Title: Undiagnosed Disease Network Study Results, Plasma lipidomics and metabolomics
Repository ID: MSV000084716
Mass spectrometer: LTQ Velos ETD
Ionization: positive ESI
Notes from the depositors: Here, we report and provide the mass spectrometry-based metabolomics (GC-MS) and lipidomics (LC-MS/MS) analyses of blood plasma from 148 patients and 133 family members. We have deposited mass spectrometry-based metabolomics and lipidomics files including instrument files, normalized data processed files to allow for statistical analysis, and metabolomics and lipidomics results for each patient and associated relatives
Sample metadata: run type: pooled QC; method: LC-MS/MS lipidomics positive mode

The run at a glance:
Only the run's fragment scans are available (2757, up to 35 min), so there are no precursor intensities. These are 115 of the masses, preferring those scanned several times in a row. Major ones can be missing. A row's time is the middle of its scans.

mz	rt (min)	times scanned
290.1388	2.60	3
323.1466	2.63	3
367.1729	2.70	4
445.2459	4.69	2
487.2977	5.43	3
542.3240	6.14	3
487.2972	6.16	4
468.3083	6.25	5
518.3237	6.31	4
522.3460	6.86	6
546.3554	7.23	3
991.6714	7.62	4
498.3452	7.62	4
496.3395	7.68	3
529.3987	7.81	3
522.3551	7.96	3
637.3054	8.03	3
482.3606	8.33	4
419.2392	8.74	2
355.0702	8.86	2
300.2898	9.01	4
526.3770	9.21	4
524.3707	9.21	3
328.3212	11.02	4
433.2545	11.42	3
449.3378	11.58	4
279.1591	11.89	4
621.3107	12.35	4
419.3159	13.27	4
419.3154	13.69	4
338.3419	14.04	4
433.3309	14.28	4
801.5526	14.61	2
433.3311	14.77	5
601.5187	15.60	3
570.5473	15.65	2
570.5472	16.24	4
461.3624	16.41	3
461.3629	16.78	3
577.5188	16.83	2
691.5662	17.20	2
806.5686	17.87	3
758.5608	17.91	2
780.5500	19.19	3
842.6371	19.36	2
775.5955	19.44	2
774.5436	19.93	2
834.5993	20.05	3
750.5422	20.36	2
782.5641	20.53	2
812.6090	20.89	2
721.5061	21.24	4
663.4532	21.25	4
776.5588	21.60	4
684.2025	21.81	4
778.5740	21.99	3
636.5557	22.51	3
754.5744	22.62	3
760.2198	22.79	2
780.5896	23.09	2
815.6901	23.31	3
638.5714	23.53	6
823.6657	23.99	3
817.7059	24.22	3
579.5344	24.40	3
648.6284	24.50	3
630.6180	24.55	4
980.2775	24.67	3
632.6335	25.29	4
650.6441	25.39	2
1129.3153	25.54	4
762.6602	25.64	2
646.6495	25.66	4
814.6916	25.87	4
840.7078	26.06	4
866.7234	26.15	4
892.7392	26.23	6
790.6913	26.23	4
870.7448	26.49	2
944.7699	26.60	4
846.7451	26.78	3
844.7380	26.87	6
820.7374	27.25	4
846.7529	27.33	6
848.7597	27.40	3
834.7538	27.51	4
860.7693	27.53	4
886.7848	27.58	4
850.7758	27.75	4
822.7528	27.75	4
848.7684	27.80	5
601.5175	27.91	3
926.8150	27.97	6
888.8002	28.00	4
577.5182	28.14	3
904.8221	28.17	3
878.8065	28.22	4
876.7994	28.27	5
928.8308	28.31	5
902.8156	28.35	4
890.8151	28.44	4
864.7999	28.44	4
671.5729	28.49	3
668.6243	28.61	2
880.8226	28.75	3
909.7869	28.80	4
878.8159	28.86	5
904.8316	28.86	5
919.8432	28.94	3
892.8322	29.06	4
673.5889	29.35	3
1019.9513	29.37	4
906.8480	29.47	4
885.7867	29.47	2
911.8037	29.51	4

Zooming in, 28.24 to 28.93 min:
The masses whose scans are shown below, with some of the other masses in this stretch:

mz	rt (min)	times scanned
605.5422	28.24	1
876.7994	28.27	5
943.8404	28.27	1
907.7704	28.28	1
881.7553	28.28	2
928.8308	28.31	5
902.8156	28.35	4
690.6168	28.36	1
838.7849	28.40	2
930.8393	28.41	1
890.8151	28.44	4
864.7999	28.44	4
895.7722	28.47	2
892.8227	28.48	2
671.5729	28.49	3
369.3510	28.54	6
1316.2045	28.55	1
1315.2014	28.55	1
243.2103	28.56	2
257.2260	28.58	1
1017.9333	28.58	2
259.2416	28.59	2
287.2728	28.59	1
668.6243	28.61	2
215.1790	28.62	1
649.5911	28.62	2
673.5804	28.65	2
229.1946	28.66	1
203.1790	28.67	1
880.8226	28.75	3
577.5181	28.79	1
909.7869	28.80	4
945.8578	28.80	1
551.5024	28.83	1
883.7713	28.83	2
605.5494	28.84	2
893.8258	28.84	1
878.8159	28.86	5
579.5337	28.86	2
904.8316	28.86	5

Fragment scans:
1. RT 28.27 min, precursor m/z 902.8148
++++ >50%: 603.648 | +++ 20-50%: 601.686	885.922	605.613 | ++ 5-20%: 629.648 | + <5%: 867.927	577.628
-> Best ion formula, uncertain: C57H108NO6+.

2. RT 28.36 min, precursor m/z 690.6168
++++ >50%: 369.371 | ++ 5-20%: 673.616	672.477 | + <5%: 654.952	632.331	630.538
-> Best ion formula, uncertain: C47H80NO2+. This scan alone may not settle the call.

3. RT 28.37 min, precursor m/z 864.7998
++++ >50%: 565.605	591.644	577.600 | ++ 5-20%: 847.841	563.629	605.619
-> Best ion formula, uncertain: C54H106NO6+. This scan alone may not settle the call.

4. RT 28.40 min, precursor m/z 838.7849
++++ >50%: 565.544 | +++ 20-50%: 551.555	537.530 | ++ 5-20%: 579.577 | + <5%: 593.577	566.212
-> Best ion formula, uncertain: C52H104NO6+. Confidence 0.85.

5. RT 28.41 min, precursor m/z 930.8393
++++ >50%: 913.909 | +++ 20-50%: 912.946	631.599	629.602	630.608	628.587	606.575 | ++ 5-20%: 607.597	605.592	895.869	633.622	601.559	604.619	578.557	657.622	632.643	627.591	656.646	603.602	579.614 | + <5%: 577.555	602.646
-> Ion formula C59H110NO6+; adduct and structure open. The selected precursor is its M+2 isotope peak.

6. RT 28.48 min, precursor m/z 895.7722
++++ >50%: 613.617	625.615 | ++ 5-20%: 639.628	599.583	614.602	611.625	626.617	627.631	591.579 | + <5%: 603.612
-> Ion formula C56H104NaO6+; adduct and structure open. This scan alone may not settle the call.

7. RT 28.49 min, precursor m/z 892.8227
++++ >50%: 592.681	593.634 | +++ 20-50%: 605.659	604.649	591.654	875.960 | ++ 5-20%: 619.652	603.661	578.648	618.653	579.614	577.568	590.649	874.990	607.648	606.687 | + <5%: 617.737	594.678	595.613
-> Ion formula C56H108NO6+; adduct and structure open. The selected precursor is its M+2 isotope peak.

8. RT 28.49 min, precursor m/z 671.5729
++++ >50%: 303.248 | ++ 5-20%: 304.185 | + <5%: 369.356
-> Ion formula C45H76NaO2+; adduct and structure open. This scan alone may not settle the call.

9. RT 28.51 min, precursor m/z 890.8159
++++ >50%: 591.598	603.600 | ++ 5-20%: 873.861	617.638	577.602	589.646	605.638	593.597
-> Best ion formula, uncertain: C56H108NO6+. This scan alone may not settle the call.

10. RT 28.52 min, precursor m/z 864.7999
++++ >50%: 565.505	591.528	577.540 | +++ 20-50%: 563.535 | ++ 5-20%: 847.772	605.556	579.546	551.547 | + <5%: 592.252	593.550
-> Best ion formula, uncertain: C54H106NO6+. This scan alone may not settle the call.

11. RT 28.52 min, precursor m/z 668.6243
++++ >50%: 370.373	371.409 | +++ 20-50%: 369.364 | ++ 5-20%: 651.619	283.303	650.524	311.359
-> Best ion formula, uncertain: C45H80NO2+. The selected precursor is its M+2 isotope peak.

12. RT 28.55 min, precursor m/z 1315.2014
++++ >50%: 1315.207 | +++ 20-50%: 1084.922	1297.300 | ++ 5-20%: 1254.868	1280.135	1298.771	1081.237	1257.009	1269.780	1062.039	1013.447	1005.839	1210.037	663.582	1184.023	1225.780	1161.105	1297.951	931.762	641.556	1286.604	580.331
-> Best ion formula, uncertain: C90H156NO4+. This ion alone may not settle the call.

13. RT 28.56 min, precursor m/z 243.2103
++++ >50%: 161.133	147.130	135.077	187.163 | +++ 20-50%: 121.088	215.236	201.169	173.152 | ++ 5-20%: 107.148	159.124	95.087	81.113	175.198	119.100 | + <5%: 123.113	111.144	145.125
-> Ion formula C18H27+; adduct and structure open. This scan alone may not settle the call. Some main peaks are unassigned, so the spectrum may be mixed.

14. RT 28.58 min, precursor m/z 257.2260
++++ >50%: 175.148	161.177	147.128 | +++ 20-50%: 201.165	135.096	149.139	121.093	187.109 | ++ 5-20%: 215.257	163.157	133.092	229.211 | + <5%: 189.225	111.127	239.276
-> Ion formula C19H29+; adduct and structure open. This scan alone may not settle the call.

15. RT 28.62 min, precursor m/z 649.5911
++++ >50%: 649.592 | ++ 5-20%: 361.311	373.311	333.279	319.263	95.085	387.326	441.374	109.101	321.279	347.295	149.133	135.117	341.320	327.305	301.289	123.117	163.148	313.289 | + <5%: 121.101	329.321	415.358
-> Best ion formula, uncertain: C45H77O2+. Confidence 0.77.
Peak assignments:
95.085 = C7H11+
109.101 = C8H13+
121.101 = C9H13+
123.117 = C9H15+
135.117 = C10H15+
149.133 = C11H17+
163.148 = C12H19+
301.289 = C22H37+
313.289 = C23H37+
319.263 = C21H35O2+
321.279 = C21H37O2+
327.305 = C24H39+
329.321 = C24H41+
333.279 = C22H37O2+
341.320 = C25H41+
347.295 = C23H39O2+
361.311 = C24H41O2+
373.311 = C25H41O2+
387.326 = C26H43O2+
415.358 = C28H47O2+
441.374 = C30H49O2+
649.592 = precursor

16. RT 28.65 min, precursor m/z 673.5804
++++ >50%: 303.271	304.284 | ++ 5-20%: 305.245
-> Ion formula C45H76NaO2+; adduct and structure open. The selected precursor is its M+2 isotope peak.

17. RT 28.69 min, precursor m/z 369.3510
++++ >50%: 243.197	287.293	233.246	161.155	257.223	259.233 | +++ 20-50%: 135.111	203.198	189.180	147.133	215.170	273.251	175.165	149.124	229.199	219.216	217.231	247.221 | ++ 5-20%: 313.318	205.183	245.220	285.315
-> Best ion formula, uncertain: C27H45+. This scan alone may not settle the call. Some main peaks are unassigned, so the spectrum may be mixed.

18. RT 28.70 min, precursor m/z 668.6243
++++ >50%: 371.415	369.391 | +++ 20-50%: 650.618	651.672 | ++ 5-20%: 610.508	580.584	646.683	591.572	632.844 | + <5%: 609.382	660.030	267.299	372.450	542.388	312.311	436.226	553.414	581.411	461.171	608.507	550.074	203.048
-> Best ion formula, uncertain: C45H80NO2+. The selected precursor is its M+2 isotope peak.

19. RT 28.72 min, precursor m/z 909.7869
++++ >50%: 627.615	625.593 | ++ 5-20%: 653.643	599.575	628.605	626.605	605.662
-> Ion formula C57H106NaO6+; adduct and structure open. This scan alone may not settle the call.

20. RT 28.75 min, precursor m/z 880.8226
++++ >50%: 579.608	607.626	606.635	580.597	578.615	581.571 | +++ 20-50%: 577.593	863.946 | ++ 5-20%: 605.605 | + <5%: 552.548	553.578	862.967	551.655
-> Best ion formula, uncertain: C55H108NO6+. The selected precursor is its M+2 isotope peak.

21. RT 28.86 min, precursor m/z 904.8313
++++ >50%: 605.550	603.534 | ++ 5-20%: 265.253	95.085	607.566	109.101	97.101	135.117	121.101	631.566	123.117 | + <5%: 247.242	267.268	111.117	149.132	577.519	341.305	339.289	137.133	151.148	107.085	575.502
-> triacylglycerol; TG 54:2; C57H106O6; [M+NH4]+.
Peak assignments:
95.085 = C7H11+
97.101 = C7H13+
109.101 = C8H13+
111.117 = C8H15+
121.101 = C9H13+
123.117 = C9H15+
135.117 = C10H15+
149.132 = C11H17+
247.242 = C18H31+
265.253 = C18H33O+
267.268 = C18H35O+
603.534 = C39H71O4+
605.550 = C39H73O4+
607.566 = C39H75O4+
631.566 = C41H75O4+

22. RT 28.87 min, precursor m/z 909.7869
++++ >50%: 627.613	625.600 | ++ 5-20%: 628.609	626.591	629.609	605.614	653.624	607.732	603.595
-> Comes out with scan 21, and the two masses fit one molecule, C57H106O6, as [M+NH4]+ there and [M+Na]+ here. So this ion is probably C57H106NaO6+.

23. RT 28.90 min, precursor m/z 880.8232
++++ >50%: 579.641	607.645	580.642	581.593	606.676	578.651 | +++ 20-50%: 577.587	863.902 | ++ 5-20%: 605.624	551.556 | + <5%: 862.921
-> Best ion formula, uncertain: C55H108NO6+. The selected precursor is its M+2 isotope peak.

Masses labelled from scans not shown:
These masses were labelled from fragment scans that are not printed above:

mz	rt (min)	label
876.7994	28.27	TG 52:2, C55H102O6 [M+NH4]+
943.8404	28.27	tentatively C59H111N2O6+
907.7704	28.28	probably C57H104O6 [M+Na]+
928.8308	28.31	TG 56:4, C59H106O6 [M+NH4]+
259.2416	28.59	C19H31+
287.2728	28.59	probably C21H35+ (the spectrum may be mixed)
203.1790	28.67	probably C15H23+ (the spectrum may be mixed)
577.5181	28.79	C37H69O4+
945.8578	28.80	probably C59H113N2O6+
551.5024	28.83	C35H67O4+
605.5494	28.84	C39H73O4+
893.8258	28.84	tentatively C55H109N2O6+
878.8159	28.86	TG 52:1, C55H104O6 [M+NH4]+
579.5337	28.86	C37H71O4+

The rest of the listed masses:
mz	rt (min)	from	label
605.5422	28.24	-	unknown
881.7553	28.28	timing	probably [M+Na]+ of the molecule that gives 876.7994 (TG 52:2)
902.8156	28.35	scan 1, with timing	probably [M+NH4]+ of the molecule that gives 907.7704 (C57H104O6)
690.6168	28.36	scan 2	tentatively C47H80NO2+
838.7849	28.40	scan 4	tentatively C52H104NO6+
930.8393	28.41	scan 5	perhaps an isotope peak of C59H110NO6+
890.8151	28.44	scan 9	tentatively C56H108NO6+
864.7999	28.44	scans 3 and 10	tentatively C54H106NO6+
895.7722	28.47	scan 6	probably C56H104NaO6+
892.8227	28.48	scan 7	perhaps an isotope peak of C56H108NO6+
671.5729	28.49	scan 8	probably C45H76NaO2+
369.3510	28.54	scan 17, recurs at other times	tentatively C27H45+ (the spectrum may be mixed) (perhaps background, or a peak's tail)
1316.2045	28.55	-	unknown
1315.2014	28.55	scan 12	tentatively C90H156NO4+
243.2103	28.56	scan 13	probably C18H27+ (the spectrum may be mixed)
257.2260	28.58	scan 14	probably C19H29+
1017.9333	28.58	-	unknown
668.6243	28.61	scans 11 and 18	perhaps an isotope peak of C45H80NO2+
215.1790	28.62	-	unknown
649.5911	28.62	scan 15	tentatively C45H77O2+
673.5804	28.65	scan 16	perhaps an isotope peak of C45H76NaO2+
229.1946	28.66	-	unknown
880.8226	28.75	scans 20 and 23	perhaps an isotope peak of C55H108NO6+
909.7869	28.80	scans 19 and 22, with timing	probably [M+Na]+ of the molecule that gives 904.8316 (TG 54:2)
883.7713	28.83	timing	probably [M+Na]+ of the molecule that gives 878.8159 (TG 52:1)
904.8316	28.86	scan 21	TG 54:2, C57H106O6 [M+NH4]+

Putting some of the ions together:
- At 28.27 min, 2 masses probably come from one molecule, TG 52:2 (C55H102O6): 876.7994 [M+NH4]+ and 881.7553 [M+Na]+.
- At 28.28 min, 2 masses probably come from one molecule, C57H104O6: 907.7704 [M+Na]+ and 902.8156 [M+NH4]+.
- At 28.86 min, 2 masses probably come from one molecule, TG 52:1 (C55H104O6): 878.8159 [M+NH4]+ and 883.7713 [M+Na]+.
- At 28.86 min, 2 masses probably come from one molecule, TG 54:2 (C57H106O6): 904.8316 [M+NH4]+ and 909.7869 [M+Na]+.